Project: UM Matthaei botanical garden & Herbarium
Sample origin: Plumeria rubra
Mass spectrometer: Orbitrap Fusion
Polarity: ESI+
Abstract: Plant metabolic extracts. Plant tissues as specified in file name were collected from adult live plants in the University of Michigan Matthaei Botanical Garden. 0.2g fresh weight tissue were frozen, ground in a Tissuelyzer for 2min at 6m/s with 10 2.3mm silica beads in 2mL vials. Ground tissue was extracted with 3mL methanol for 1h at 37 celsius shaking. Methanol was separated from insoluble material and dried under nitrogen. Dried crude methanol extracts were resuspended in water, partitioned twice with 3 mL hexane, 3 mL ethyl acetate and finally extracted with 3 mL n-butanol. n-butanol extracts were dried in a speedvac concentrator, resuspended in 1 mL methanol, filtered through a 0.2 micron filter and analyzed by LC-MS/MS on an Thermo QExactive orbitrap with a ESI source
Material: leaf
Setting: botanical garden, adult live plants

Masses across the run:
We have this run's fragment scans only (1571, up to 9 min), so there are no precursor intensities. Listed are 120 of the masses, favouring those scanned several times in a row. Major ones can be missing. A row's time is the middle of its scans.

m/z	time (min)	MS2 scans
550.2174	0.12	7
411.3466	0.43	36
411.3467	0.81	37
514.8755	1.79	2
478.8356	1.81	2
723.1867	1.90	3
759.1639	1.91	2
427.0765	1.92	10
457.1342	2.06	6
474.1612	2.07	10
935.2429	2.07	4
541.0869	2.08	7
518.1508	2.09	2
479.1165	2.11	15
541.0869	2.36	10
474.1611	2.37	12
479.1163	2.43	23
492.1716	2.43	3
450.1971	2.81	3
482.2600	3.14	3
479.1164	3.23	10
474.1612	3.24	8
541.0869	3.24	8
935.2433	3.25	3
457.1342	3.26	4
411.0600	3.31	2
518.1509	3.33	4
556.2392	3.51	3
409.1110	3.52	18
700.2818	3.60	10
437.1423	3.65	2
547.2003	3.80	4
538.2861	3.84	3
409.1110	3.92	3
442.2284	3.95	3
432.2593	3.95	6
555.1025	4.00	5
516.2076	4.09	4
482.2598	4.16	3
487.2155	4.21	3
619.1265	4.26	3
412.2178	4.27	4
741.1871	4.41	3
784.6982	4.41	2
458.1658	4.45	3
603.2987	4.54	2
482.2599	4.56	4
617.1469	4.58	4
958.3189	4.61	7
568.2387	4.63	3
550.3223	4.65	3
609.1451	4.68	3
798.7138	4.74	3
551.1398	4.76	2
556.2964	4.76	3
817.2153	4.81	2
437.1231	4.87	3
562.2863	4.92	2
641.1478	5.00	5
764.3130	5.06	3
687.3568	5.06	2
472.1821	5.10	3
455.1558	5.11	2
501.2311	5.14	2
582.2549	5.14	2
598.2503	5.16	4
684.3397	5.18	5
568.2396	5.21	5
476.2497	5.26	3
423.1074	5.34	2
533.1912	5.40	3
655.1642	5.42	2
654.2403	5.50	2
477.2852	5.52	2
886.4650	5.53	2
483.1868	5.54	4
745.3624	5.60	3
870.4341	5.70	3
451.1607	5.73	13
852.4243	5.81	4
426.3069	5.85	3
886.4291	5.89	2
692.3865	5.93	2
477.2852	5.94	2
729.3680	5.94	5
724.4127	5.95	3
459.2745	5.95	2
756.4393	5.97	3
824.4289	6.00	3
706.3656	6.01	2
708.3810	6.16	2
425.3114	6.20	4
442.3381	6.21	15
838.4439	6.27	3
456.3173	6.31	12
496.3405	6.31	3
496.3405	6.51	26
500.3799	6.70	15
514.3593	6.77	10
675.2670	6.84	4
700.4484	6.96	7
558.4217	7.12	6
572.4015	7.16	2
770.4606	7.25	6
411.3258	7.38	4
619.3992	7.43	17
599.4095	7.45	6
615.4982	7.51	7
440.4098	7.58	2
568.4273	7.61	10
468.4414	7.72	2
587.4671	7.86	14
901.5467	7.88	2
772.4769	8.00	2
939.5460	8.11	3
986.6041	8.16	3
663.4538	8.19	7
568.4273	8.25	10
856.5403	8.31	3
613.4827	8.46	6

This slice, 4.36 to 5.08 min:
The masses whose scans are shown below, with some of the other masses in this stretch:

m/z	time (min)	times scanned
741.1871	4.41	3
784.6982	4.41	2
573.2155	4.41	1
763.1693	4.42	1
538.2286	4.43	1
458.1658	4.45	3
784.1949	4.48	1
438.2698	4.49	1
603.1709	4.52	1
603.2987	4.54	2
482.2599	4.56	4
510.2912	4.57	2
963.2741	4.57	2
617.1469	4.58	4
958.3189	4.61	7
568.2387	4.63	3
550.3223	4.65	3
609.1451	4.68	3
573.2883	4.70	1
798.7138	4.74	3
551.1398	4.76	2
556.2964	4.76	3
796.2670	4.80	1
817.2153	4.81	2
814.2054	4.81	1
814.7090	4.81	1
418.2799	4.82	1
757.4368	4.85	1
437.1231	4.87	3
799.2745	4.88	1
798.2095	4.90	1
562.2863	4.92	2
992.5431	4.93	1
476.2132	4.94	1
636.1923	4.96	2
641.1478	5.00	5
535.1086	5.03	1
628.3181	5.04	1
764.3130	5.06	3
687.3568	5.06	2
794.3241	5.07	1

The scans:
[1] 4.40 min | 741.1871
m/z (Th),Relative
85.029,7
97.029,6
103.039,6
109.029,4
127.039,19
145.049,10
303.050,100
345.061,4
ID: Composition C32H37O20+; not identified further. Estimated probability 0.97. Likely class: Flavonoids.
Annotated peaks: m/z 85.029 C4H5O2+; m/z 97.029 C5H5O2+; m/z 103.039 C4H7O3+; m/z 127.039 C6H7O3+; m/z 145.049 C6H9O4+; m/z 303.050 C15H11O7+; m/z 345.061 C17H13O8+

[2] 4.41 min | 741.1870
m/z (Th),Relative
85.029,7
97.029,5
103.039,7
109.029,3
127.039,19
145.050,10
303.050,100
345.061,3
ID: Composition C32H37O20+; not identified further. Estimated probability 0.97. Likely class: Flavonoids.
Annotated peaks: m/z 85.029 C4H5O2+; m/z 97.029 C5H5O2+; m/z 103.039 C4H7O3+; m/z 127.039 C6H7O3+; m/z 145.050 C6H9O4+; m/z 303.050 C15H11O7+

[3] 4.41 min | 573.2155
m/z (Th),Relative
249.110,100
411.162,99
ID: Neutral losses: C6H10O5 to 411.162, C12H20O10 to 249.110.

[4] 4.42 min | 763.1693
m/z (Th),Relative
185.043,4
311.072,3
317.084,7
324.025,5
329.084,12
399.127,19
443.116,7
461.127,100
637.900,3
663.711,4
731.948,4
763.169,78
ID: Likely formula C32H36O20 ([M+Na]+, ion C32H36NaO20+). Estimated probability 0.94. Likely class: Flavonoids.
Candidates for C32H36O20 [M+Na]+, with the chance of each: CC(O)(CC(=O)O)CC(=O)OCC1OC(Oc2c(-c3ccc(O)c(O)c3)oc3cc(O)cc(O)c3c2=O)C(OC2OCC(O)(CO)C2O)C(O)C1O (in silico) 0.10; something else 0.90
Annotated peaks: m/z 317.084 C11H18NaO9+; m/z 329.084 C12H18NaO9+; m/z 399.127 C16H24NaO10+; m/z 443.116 C17H24NaO12+; m/z 461.127 C17H26NaO13+; m/z 763.169 precursor

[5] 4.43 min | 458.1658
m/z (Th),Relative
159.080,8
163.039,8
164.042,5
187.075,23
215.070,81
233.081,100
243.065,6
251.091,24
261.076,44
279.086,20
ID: Composition C20H28NO11+; not identified further. Estimated probability 0.99.
Annotated peaks: m/z 159.080 C11H11O+; m/z 163.039 C9H7O3+; m/z 187.075 C12H11O2+; m/z 215.070 C13H11O3+; m/z 233.081 C13H13O4+; m/z 243.065 C14H11O4+; m/z 251.091 C13H15O5+; m/z 261.076 C14H13O5+; m/z 279.086 C14H15O6+

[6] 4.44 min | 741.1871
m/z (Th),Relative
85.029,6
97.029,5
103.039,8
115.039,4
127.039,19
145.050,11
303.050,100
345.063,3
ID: Elutes with scan 4, and the two masses fit one molecule, C32H36O20, as [M+Na]+ there and [M+H]+ here. That would make the ion C32H37O20+.
Annotated peaks: m/z 85.029 C4H5O2+; m/z 97.029 C5H5O2+; m/z 103.039 C4H7O3+; m/z 127.039 C6H7O3+; m/z 145.050 C6H9O4+; m/z 303.050 C15H11O7+

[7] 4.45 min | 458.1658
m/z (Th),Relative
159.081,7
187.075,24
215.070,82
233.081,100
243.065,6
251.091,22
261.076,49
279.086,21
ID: Composition C20H28NO11+; not identified further. Estimated probability 0.99.
Annotated peaks: m/z 159.081 C11H11O+; m/z 187.075 C12H11O2+; m/z 215.070 C13H11O3+; m/z 233.081 C13H13O4+; m/z 243.065 C14H11O4+; m/z 251.091 C13H15O5+; m/z 261.076 C14H13O5+; m/z 279.086 C14H15O6+

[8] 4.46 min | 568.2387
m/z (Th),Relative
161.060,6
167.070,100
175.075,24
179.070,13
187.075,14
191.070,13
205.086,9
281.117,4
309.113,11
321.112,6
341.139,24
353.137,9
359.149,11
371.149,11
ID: [M+NH4]+ of C27H34O12; a weak lead is Scorzonoside, COc1cc(C2Oc3c(OC)cc(C=CCO)cc3C2CO)cc(OC)c1OC1OC(CO)C(O)C(O)C1O or something close to it. Estimated probability 0.52. Likely class: 2-arylbenzofuran flavonoids.
Candidates for C27H34O12 [M+NH4]+, with the chance of each: Scorzonoside, COc1cc(C2Oc3c(OC)cc(C=CCO)cc3C2CO)cc(OC)c1OC1OC(CO)C(O)C(O)C1O 0.13; COc1cc(C2Oc3c(OC)cc(C=CCO)cc3C2COC2OC(CO)C(O)C(O)C2O)cc(OC)c1O 0.04; something else 0.83
Annotated peaks: m/z 161.060 C10H9O2+; m/z 167.070 C9H11O3+; m/z 175.075 C11H11O2+; m/z 179.070 C10H11O3+; m/z 187.075 C12H11O2+; m/z 191.070 C11H11O3+; m/z 205.086 C12H13O3+; m/z 281.117 C18H17O3+; m/z 309.113 C19H17O4+; m/z 341.139 C20H21O5+; m/z 359.149 C20H23O6+; m/z 371.149 C21H23O6+

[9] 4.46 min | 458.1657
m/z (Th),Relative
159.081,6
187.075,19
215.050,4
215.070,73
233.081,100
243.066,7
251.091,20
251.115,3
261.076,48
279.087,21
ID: Composition C20H28NO11+; not identified further. Estimated probability 0.99.
Annotated peaks: m/z 159.081 C11H11O+; m/z 187.075 C12H11O2+; m/z 215.070 C13H11O3+; m/z 233.081 C13H13O4+; m/z 243.066 C14H11O4+; m/z 251.091 C13H15O5+; m/z 261.076 C14H13O5+; m/z 279.087 C14H15O6+

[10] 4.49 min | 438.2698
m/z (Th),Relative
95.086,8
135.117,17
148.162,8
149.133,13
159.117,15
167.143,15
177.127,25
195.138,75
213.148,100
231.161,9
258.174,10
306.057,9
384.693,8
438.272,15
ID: Best ion formula, uncertain: C20H40NO9+. This ion alone may not settle the call. Estimated probability 0.70.
Annotated peaks: m/z 95.086 C7H11+; m/z 135.117 C10H15+; m/z 149.133 C11H17+; m/z 159.117 C12H15+; m/z 167.143 C11H19O+; m/z 177.127 C12H17O+; m/z 195.138 C12H19O2+; m/z 213.148 C12H21O3+; m/z 438.272 precursor

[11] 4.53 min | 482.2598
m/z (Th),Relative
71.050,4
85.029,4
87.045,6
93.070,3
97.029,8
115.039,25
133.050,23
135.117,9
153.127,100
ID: Likely formula C21H36O11 ([M+NH4]+, ion C21H40NO11+). Estimated probability 0.98.
Candidates for C21H36O11 [M+NH4]+, with the chance of each: C=CC1(C)CCC(C(C)(C)OC2OC(COC3OCC(O)(CO)C3O)C(O)C(O)C2O)O1 0.13; CC1(C)C2CCC(O)(COC3OC(COC4OCC(O)(CO)C4O)C(O)C(O)C3O)C1C2 0.04; CC1(C)OC2(C)CCC1CC2OC1OC(COC2OCC(O)(CO)C2O)C(O)C(O)C1O 0.04; Linalool oxide D 3-[apiosyl-(1->6)-glucoside], C=CC1(C)CCC(OC2OC(COC3OCC(O)(CO)C3O)C(O)C(O)C2O)C(C)(C)O1 0.04; something else 0.75
Annotated peaks: m/z 87.045 C4H7O2+; m/z 97.029 C5H5O2+; m/z 115.039 C5H7O3+; m/z 133.050 C5H9O4+; m/z 135.117 C10H15+; m/z 153.127 C10H17O+

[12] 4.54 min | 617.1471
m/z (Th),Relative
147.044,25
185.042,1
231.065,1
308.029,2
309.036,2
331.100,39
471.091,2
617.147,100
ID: [M+Na]+ of C27H30O15; probably kaempferol-3-O-rutinoside, CC1OC(OCC2OC(Oc3c(-c4ccc(O)cc4)oc4cc(O)cc(O)c4c3=O)C(O)C(O)C2O)C(O)C(O)C1O or a near isomer. Estimated probability 0.75. Likely class: Flavonoids.
Candidates for C27H30O15 [M+Na]+, with the chance of each: kaempferol-3-O-rutinoside, CC1OC(OCC2OC(Oc3c(-c4ccc(O)cc4)oc4cc(O)cc(O)c4c3=O)C(O)C(O)C2O)C(O)C(O)C1O 0.48; Kaempferol-7-O-neohesperidoside, CC1OC(OC2C(Oc3c(-c4ccc(O)cc4)oc4cc(O)cc(O)c4c3=O)OC(CO)C(O)C2O)C(O)C(O)C1O 0.08; kaempfenol-3-rham(4)-gluc, CC1OC(OC2C(CO)OC(Oc3c(-c4ccc(O)cc4)oc4cc(O)cc(O)c4c3=O)C(O)C2O)C(O)C(O)C1O 0.04; something else 0.40
Annotated peaks: m/z 147.044 C9H7O2+; m/z 331.100 C12H20NaO9+; m/z 471.091 C21H20NaO11+; m/z 617.147 precursor

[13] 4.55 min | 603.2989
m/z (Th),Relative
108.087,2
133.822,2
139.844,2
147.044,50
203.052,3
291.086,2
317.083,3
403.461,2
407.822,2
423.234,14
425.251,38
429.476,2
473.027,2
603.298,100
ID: Likely formula C27H48O13 ([M+Na]+, ion C27H48NaO13+). A better scan would help confirm this. Estimated probability 0.91.
Annotated peaks: m/z 147.044 C9H7O2+; m/z 291.086 C15H15O6+; m/z 425.251 C21H38NaO7+; m/z 603.298 precursor

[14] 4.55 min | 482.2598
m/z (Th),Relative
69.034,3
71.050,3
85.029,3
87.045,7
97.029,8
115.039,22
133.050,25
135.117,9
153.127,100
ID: Likely formula C21H36O11 ([M+NH4]+, ion C21H40NO11+). Estimated probability 0.98.
Candidates for C21H36O11 [M+NH4]+, with the chance of each: C=CC1(C)CCC(C(C)(C)OC2OC(COC3OCC(O)(CO)C3O)C(O)C(O)C2O)O1 0.13; CC1(C)C2CCC(O)(COC3OC(COC4OCC(O)(CO)C4O)C(O)C(O)C3O)C1C2 0.04; CC1(C)OC2(C)CCC1CC2OC1OC(COC2OCC(O)(CO)C2O)C(O)C(O)C1O 0.04; Linalool oxide D 3-[apiosyl-(1->6)-glucoside], C=CC1(C)CCC(OC2OC(COC3OCC(O)(CO)C3O)C(O)C(O)C2O)C(C)(C)O1 0.04; something else 0.75
Annotated peaks: m/z 87.045 C4H7O2+; m/z 97.029 C5H5O2+; m/z 115.039 C5H7O3+; m/z 133.050 C5H9O4+; m/z 135.117 C10H15+; m/z 153.127 C10H17O+

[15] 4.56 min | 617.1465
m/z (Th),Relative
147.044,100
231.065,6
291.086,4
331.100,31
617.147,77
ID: [M+Na]+ of C27H30O15; probably kaempferol-3-O-rutinoside, CC1OC(OCC2OC(Oc3c(-c4ccc(O)cc4)oc4cc(O)cc(O)c4c3=O)C(O)C(O)C2O)C(O)C(O)C1O or a near isomer. Estimated probability 0.74. Likely class: Flavonoids.
Candidates for C27H30O15 [M+Na]+, with the chance of each: kaempferol-3-O-rutinoside, CC1OC(OCC2OC(Oc3c(-c4ccc(O)cc4)oc4cc(O)cc(O)c4c3=O)C(O)C(O)C2O)C(O)C(O)C1O 0.48; Kaempferol-7-O-neohesperidoside, CC1OC(OC2C(Oc3c(-c4ccc(O)cc4)oc4cc(O)cc(O)c4c3=O)OC(CO)C(O)C2O)C(O)C(O)C1O 0.08; kaempfenol-3-rham(4)-gluc, CC1OC(OC2C(CO)OC(Oc3c(-c4ccc(O)cc4)oc4cc(O)cc(O)c4c3=O)C(O)C2O)C(O)C(O)C1O 0.04; something else 0.40
Annotated peaks: m/z 147.044 C9H7O2+; m/z 231.065 C13H11O4+; m/z 331.100 C12H20NaO9+; m/z 617.147 precursor

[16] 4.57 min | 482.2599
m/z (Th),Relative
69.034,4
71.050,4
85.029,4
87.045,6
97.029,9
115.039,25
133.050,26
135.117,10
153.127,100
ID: Likely formula C21H36O11 ([M+NH4]+, ion C21H40NO11+). Estimated probability 0.98.
Candidates for C21H36O11 [M+NH4]+, with the chance of each: C=CC1(C)CCC(C(C)(C)OC2OC(COC3OCC(O)(CO)C3O)C(O)C(O)C2O)O1 0.13; CC1(C)C2CCC(O)(COC3OC(COC4OCC(O)(CO)C4O)C(O)C(O)C3O)C1C2 0.04; CC1(C)OC2(C)CCC1CC2OC1OC(COC2OCC(O)(CO)C2O)C(O)C(O)C1O 0.04; Linalool oxide D 3-[apiosyl-(1->6)-glucoside], C=CC1(C)CCC(OC2OC(COC3OCC(O)(CO)C3O)C(O)C(O)C2O)C(C)(C)O1 0.04; something else 0.75
Annotated peaks: m/z 85.029 C4H5O2+; m/z 87.045 C4H7O2+; m/z 97.029 C5H5O2+; m/z 115.039 C5H7O3+; m/z 133.050 C5H9O4+; m/z 135.117 C10H15+; m/z 153.127 C10H17O+

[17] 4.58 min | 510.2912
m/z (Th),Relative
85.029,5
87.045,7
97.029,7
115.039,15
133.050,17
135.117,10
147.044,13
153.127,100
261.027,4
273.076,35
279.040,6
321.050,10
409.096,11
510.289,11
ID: Best ion formula, uncertain: C23H44NO11+. Estimated probability 0.61.
Annotated peaks: m/z 85.029 C4H5O2+; m/z 87.045 C4H7O2+; m/z 97.029 C5H5O2+; m/z 115.039 C5H7O3+; m/z 133.050 C5H9O4+; m/z 135.117 C10H15+; m/z 147.044 C9H7O2+; m/z 153.127 C10H17O+; m/z 273.076 C15H13O5+; m/z 510.289 precursor

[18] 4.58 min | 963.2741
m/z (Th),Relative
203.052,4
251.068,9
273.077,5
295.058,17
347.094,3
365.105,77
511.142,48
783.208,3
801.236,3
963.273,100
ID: Best ion formula, uncertain: C44H51O24+. A better scan would help confirm this.

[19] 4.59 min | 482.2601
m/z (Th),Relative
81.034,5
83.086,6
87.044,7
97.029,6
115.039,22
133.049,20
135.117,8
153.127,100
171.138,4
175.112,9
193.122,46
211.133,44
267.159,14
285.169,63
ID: Likely formula C21H36O11 ([M+NH4]+, ion C21H40NO11+). Estimated probability 0.95.
Annotated peaks: m/z 81.034 C5H5O+; m/z 83.086 C6H11+; m/z 87.044 C4H7O2+; m/z 97.029 C5H5O2+; m/z 115.039 C5H7O3+; m/z 133.049 C5H9O4+; m/z 135.117 C10H15+; m/z 153.127 C10H17O+; m/z 171.138 C10H19O2+; m/z 175.112 C12H15O+; m/z 193.122 C12H17O2+; m/z 211.133 C12H19O3+; m/z 285.169 C15H25O5+

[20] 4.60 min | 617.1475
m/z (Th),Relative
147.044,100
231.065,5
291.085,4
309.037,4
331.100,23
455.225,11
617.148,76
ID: [M+Na]+ of C27H30O15; probably kaempferol-3-O-rutinoside, CC1OC(OCC2OC(Oc3c(-c4ccc(O)cc4)oc4cc(O)cc(O)c4c3=O)C(O)C(O)C2O)C(O)C(O)C1O or a near isomer. Estimated probability 0.74. Likely class: Flavonoids.
Candidates for C27H30O15 [M+Na]+, with the chance of each: kaempferol-3-O-rutinoside, CC1OC(OCC2OC(Oc3c(-c4ccc(O)cc4)oc4cc(O)cc(O)c4c3=O)C(O)C(O)C2O)C(O)C(O)C1O 0.47; Kaempferol-7-O-neohesperidoside, CC1OC(OC2C(Oc3c(-c4ccc(O)cc4)oc4cc(O)cc(O)c4c3=O)OC(CO)C(O)C2O)C(O)C(O)C1O 0.08; kaempfenol-3-rham(4)-gluc, CC1OC(OC2C(CO)OC(Oc3c(-c4ccc(O)cc4)oc4cc(O)cc(O)c4c3=O)C(O)C2O)C(O)C(O)C1O 0.04; something else 0.41
Annotated peaks: m/z 147.044 C9H7O2+; m/z 231.065 C13H11O4+; m/z 331.100 C12H20NaO9+; m/z 617.148 precursor

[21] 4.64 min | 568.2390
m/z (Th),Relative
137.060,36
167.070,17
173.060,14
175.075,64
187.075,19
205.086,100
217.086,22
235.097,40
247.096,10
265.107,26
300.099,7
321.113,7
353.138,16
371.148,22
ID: [M+NH4]+ of C27H34O12; a weak lead is Isoeucommin A, COc1cc(C2OCC3C(c4cc(OC)c(O)c(OC)c4)OCC23)ccc1OC1OC(CO)C(O)C(O)C1O or something close to it. Estimated probability 0.52. Likely class: Lignan glycosides.
Candidates for C27H34O12 [M+NH4]+, with the chance of each: Isoeucommin A, COc1cc(C2OCC3C(c4cc(OC)c(O)c(OC)c4)OCC23)ccc1OC1OC(CO)C(O)C(O)C1O 0.26; Eucommin A, COc1cc(C2OCC3C(c4cc(OC)c(OC5OC(CO)C(O)C(O)C5O)c(OC)c4)OCC23)ccc1O 0.11; something else 0.63
Annotated peaks: m/z 137.060 C8H9O2+; m/z 167.070 C9H11O3+; m/z 173.060 C11H9O2+; m/z 175.075 C11H11O2+; m/z 187.075 C12H11O2+; m/z 205.086 C12H13O3+; m/z 217.086 C13H13O3+; m/z 235.097 C13H15O4+; m/z 247.096 C14H15O4+; m/z 265.107 C14H17O5+; m/z 371.148 C21H23O6+

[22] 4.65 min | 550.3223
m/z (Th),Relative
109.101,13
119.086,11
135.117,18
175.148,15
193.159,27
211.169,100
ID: Likely formula C26H44O11 ([M+NH4]+, ion C26H48NO11+). Estimated probability 0.96. Likely class: Fatty Acyls.
Annotated peaks: m/z 109.101 C8H13+; m/z 119.086 C9H11+; m/z 135.117 C10H15+; m/z 175.148 C13H19+; m/z 193.159 C13H21O+; m/z 211.169 C13H23O2+

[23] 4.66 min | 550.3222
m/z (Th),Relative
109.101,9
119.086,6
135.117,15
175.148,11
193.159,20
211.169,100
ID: Likely formula C26H44O11 ([M+NH4]+, ion C26H48NO11+). Estimated probability 0.96. Likely class: Fatty Acyls.
Annotated peaks: m/z 109.101 C8H13+; m/z 119.086 C9H11+; m/z 135.117 C10H15+; m/z 175.148 C13H19+; m/z 193.159 C13H21O+; m/z 211.169 C13H23O2+

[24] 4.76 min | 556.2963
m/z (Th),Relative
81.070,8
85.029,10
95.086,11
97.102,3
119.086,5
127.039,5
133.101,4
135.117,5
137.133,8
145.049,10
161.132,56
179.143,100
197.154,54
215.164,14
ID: Likely formula C24H42O13 ([M+NH4]+, ion C24H46NO13+). Estimated probability 0.97. Likely class: Fatty Acyls.
Annotated peaks: m/z 81.070 C6H9+; m/z 85.029 C4H5O2+; m/z 95.086 C7H11+; m/z 119.086 C9H11+; m/z 127.039 C6H7O3+; m/z 133.101 C10H13+; m/z 135.117 C10H15+; m/z 137.133 C10H17+; m/z 145.049 C6H9O4+; m/z 161.132 C12H17+; m/z 179.143 C12H19O+; m/z 197.154 C12H21O2+; m/z 215.164 C12H23O3+

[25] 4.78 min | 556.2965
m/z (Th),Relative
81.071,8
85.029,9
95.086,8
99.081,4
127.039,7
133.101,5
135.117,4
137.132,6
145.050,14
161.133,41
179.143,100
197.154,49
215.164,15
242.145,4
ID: Likely formula C24H42O13 ([M+NH4]+, ion C24H46NO13+). Estimated probability 0.97. Likely class: Fatty Acyls.
Annotated peaks: m/z 81.071 C6H9+; m/z 85.029 C4H5O2+; m/z 95.086 C7H11+; m/z 127.039 C6H7O3+; m/z 133.101 C10H13+; m/z 135.117 C10H15+; m/z 137.132 C10H17+; m/z 145.050 C6H9O4+; m/z 161.133 C12H17+; m/z 179.143 C12H19O+; m/z 197.154 C12H21O2+; m/z 215.164 C12H23O3+

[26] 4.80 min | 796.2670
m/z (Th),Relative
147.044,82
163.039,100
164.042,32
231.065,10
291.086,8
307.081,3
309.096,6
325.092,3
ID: Best ion formula, uncertain: C36H46NO19+. Estimated probability 0.57.
Annotated peaks: m/z 147.044 C9H7O2+; m/z 163.039 C9H7O3+; m/z 231.065 C13H11O4+; m/z 291.086 C15H15O6+; m/z 309.096 C15H17O7+

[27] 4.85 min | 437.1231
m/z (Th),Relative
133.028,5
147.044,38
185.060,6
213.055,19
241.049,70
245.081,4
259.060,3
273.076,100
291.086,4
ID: Composition C24H21O8+; not identified further. Estimated probability 0.97.
Annotated peaks: m/z 133.028 C8H5O2+; m/z 147.044 C9H7O2+; m/z 185.060 C12H9O2+; m/z 213.055 C13H9O3+; m/z 241.049 C14H9O4+; m/z 273.076 C15H13O5+; m/z 291.086 C15H15O6+

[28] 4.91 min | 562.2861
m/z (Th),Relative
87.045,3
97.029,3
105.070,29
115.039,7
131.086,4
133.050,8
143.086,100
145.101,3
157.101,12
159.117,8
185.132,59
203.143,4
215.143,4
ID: Likely formula C26H40O12 ([M+NH4]+, ion C26H44NO12+). Estimated probability 0.97.
Candidates for C26H40O12 [M+NH4]+, with the chance of each: CC1=CCCC(COC2OC(COC3OCC(O)(CO)C3O)C(O)C(O)C2O)=CC2OC(=O)C(C)C2CC1 0.13; something else 0.87
Annotated peaks: m/z 105.070 C8H9+; m/z 115.039 C5H7O3+; m/z 133.050 C5H9O4+; m/z 143.086 C11H11+; m/z 157.101 C12H13+; m/z 159.117 C12H15+; m/z 185.132 C14H17+

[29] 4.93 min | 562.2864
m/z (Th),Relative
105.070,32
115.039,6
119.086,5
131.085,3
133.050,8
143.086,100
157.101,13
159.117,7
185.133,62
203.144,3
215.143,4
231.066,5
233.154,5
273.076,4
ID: Likely formula C26H40O12 ([M+NH4]+, ion C26H44NO12+). Estimated probability 0.97.
Candidates for C26H40O12 [M+NH4]+, with the chance of each: CC1=CCCC(COC2OC(COC3OCC(O)(CO)C3O)C(O)C(O)C2O)=CC2OC(=O)C(C)C2CC1 0.13; something else 0.87
Annotated peaks: m/z 105.070 C8H9+; m/z 115.039 C5H7O3+; m/z 119.086 C9H11+; m/z 133.050 C5H9O4+; m/z 143.086 C11H11+; m/z 157.101 C12H13+; m/z 159.117 C12H15+; m/z 185.133 C14H17+; m/z 231.066 C13H11O4+; m/z 233.154 C15H21O2+

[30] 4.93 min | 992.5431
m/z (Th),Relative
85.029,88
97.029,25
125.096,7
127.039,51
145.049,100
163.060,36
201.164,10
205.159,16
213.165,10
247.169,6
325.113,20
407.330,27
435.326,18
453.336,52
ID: Likely formula C48H78O20 ([M+NH4]+, ion C48H82NO20+). Estimated probability 0.98. Likely class: Prenol lipids.
Annotated peaks: m/z 85.029 C4H5O2+; m/z 97.029 C5H5O2+; m/z 125.096 C8H13O+; m/z 127.039 C6H7O3+; m/z 145.049 C6H9O4+; m/z 163.060 C6H11O5+; m/z 201.164 C15H21+; m/z 205.159 C14H21O+; m/z 213.165 C16H21+; m/z 247.169 C16H23O2+; m/z 325.113 C12H21O10+; m/z 435.326 C30H43O2+; m/z 453.336 C30H45O3+

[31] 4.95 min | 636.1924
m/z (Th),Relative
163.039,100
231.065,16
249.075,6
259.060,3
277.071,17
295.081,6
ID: Composition C29H34NO15+; not identified further. Estimated probability 0.99.
Annotated peaks: m/z 163.039 C9H7O3+; m/z 231.065 C13H11O4+; m/z 249.075 C13H13O5+; m/z 277.071 C14H13O6+; m/z 295.081 C14H15O7+

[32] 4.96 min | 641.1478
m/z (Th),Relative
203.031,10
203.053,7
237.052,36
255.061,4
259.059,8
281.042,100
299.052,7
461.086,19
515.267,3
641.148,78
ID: Likely formula C29H30O15 ([M+Na]+, ion C29H30NaO15+). This ion alone may not settle the call. Estimated probability 0.92.
Annotated peaks: m/z 203.031 C9H8NaO4+; m/z 203.053 C6H12NaO6+; m/z 237.052 C13H10NaO3+; m/z 281.042 C14H10NaO5+; m/z 299.052 C14H12NaO6+; m/z 641.148 precursor

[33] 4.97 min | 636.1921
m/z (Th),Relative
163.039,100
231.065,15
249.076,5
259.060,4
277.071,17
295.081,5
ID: Comes out with scan 32, and together they fit one molecule, C29H30O15, as [M+Na]+ there and [M+NH4]+ here. The ion is then C29H34NO15+.
Annotated peaks: m/z 163.039 C9H7O3+; m/z 231.065 C13H11O4+; m/z 249.076 C13H13O5+; m/z 277.071 C14H13O6+; m/z 295.081 C14H15O7+

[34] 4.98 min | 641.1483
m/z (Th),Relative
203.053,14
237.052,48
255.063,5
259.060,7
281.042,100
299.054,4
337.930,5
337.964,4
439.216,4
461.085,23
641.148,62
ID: Formula C23H28F3N4O12P ([M+H]+), rings plus double bonds: 11. No structure assigned.
Annotated peaks: m/z 203.053 C6H10F3O4+; m/z 641.148 precursor

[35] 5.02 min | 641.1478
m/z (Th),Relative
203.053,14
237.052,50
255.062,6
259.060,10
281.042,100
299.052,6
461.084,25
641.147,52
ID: Likely formula C29H30O15 ([M+Na]+, ion C29H30NaO15+). This ion alone may not settle the call. Estimated probability 0.92.
Annotated peaks: m/z 203.053 C6H12NaO6+; m/z 237.052 C13H10NaO3+; m/z 255.062 C13H12NaO4+; m/z 259.060 C14H11O5+; m/z 281.042 C14H10NaO5+; m/z 299.052 C14H12NaO6+; m/z 461.084 C23H18NaO9+; m/z 641.147 precursor

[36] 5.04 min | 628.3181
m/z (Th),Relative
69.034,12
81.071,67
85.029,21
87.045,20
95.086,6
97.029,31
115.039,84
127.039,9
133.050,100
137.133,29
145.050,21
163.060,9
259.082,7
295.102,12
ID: Likely formula C27H46O15 ([M+NH4]+, ion C27H50NO15+). Estimated probability 0.99.
Annotated peaks: m/z 69.034 C4H5O+; m/z 81.071 C6H9+; m/z 85.029 C4H5O2+; m/z 87.045 C4H7O2+; m/z 95.086 C7H11+; m/z 97.029 C5H5O2+; m/z 115.039 C5H7O3+; m/z 127.039 C6H7O3+; m/z 133.050 C5H9O4+; m/z 137.133 C10H17+; m/z 145.050 C6H9O4+; m/z 163.060 C6H11O5+; m/z 259.082 C11H15O7+; m/z 295.102 C11H19O9+

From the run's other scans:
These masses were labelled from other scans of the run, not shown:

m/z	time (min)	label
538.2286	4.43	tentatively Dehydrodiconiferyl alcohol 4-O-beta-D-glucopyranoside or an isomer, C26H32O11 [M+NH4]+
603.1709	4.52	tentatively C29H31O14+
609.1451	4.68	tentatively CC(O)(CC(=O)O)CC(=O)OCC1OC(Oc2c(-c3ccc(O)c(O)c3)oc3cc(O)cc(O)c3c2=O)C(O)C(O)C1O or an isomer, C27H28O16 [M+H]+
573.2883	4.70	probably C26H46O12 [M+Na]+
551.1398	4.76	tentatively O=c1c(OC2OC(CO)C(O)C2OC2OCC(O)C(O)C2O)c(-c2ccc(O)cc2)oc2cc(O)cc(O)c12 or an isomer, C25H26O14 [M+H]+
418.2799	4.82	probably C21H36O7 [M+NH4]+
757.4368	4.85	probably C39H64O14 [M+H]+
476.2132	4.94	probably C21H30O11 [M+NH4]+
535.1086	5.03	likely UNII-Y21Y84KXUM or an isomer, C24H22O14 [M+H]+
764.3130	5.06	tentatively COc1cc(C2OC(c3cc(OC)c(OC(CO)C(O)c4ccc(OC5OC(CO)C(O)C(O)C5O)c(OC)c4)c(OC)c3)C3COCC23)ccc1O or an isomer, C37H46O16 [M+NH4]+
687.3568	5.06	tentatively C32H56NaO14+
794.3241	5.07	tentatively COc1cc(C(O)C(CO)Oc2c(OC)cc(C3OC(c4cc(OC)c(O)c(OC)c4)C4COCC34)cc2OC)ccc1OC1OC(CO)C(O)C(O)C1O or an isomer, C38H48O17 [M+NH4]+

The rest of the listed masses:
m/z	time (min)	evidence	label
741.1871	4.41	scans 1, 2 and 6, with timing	probably [M+H]+ of the molecule that gives 763.1693 (C32H36O20)
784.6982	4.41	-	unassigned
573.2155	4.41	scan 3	unassigned
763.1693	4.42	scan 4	probably C32H36O20 [M+Na]+
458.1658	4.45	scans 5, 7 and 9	C20H28NO11+
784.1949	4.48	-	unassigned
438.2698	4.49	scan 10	tentatively C20H40NO9+
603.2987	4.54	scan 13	probably C27H48O13 [M+Na]+
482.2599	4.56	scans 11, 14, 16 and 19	probably C21H36O11 [M+NH4]+
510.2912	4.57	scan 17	tentatively C23H44NO11+
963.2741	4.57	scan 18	tentatively C44H51O24+
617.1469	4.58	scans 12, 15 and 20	likely kaempferol-3-O-rutinoside or an isomer, C27H30O15 [M+Na]+
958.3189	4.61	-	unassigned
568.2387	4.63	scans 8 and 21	tentatively Scorzonoside or an isomer, C27H34O12 [M+NH4]+
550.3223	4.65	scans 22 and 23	probably C26H44O11 [M+NH4]+
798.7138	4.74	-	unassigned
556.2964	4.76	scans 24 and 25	probably C24H42O13 [M+NH4]+
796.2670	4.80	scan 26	tentatively C36H46NO19+
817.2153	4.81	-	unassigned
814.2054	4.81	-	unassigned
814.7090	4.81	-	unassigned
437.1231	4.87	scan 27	C24H21O8+
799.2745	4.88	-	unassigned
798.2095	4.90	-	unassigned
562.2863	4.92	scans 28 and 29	probably C26H40O12 [M+NH4]+
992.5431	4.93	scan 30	probably C48H78O20 [M+NH4]+
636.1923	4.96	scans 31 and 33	probably C29H30O15 [M+NH4]+
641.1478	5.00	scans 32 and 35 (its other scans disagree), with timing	probably [M+Na]+ of the molecule that gives 636.1923 (C29H30O15)
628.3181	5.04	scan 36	probably C27H46O15 [M+NH4]+

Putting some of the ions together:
- At 4.42 min, 2 masses probably come from one molecule, C32H36O20: 763.1693 [M+Na]+ and 741.1871 [M+H]+.
- At 4.96 min, 2 masses probably come from one molecule, C29H30O15: 636.1923 [M+NH4]+ and 641.1478 [M+Na]+.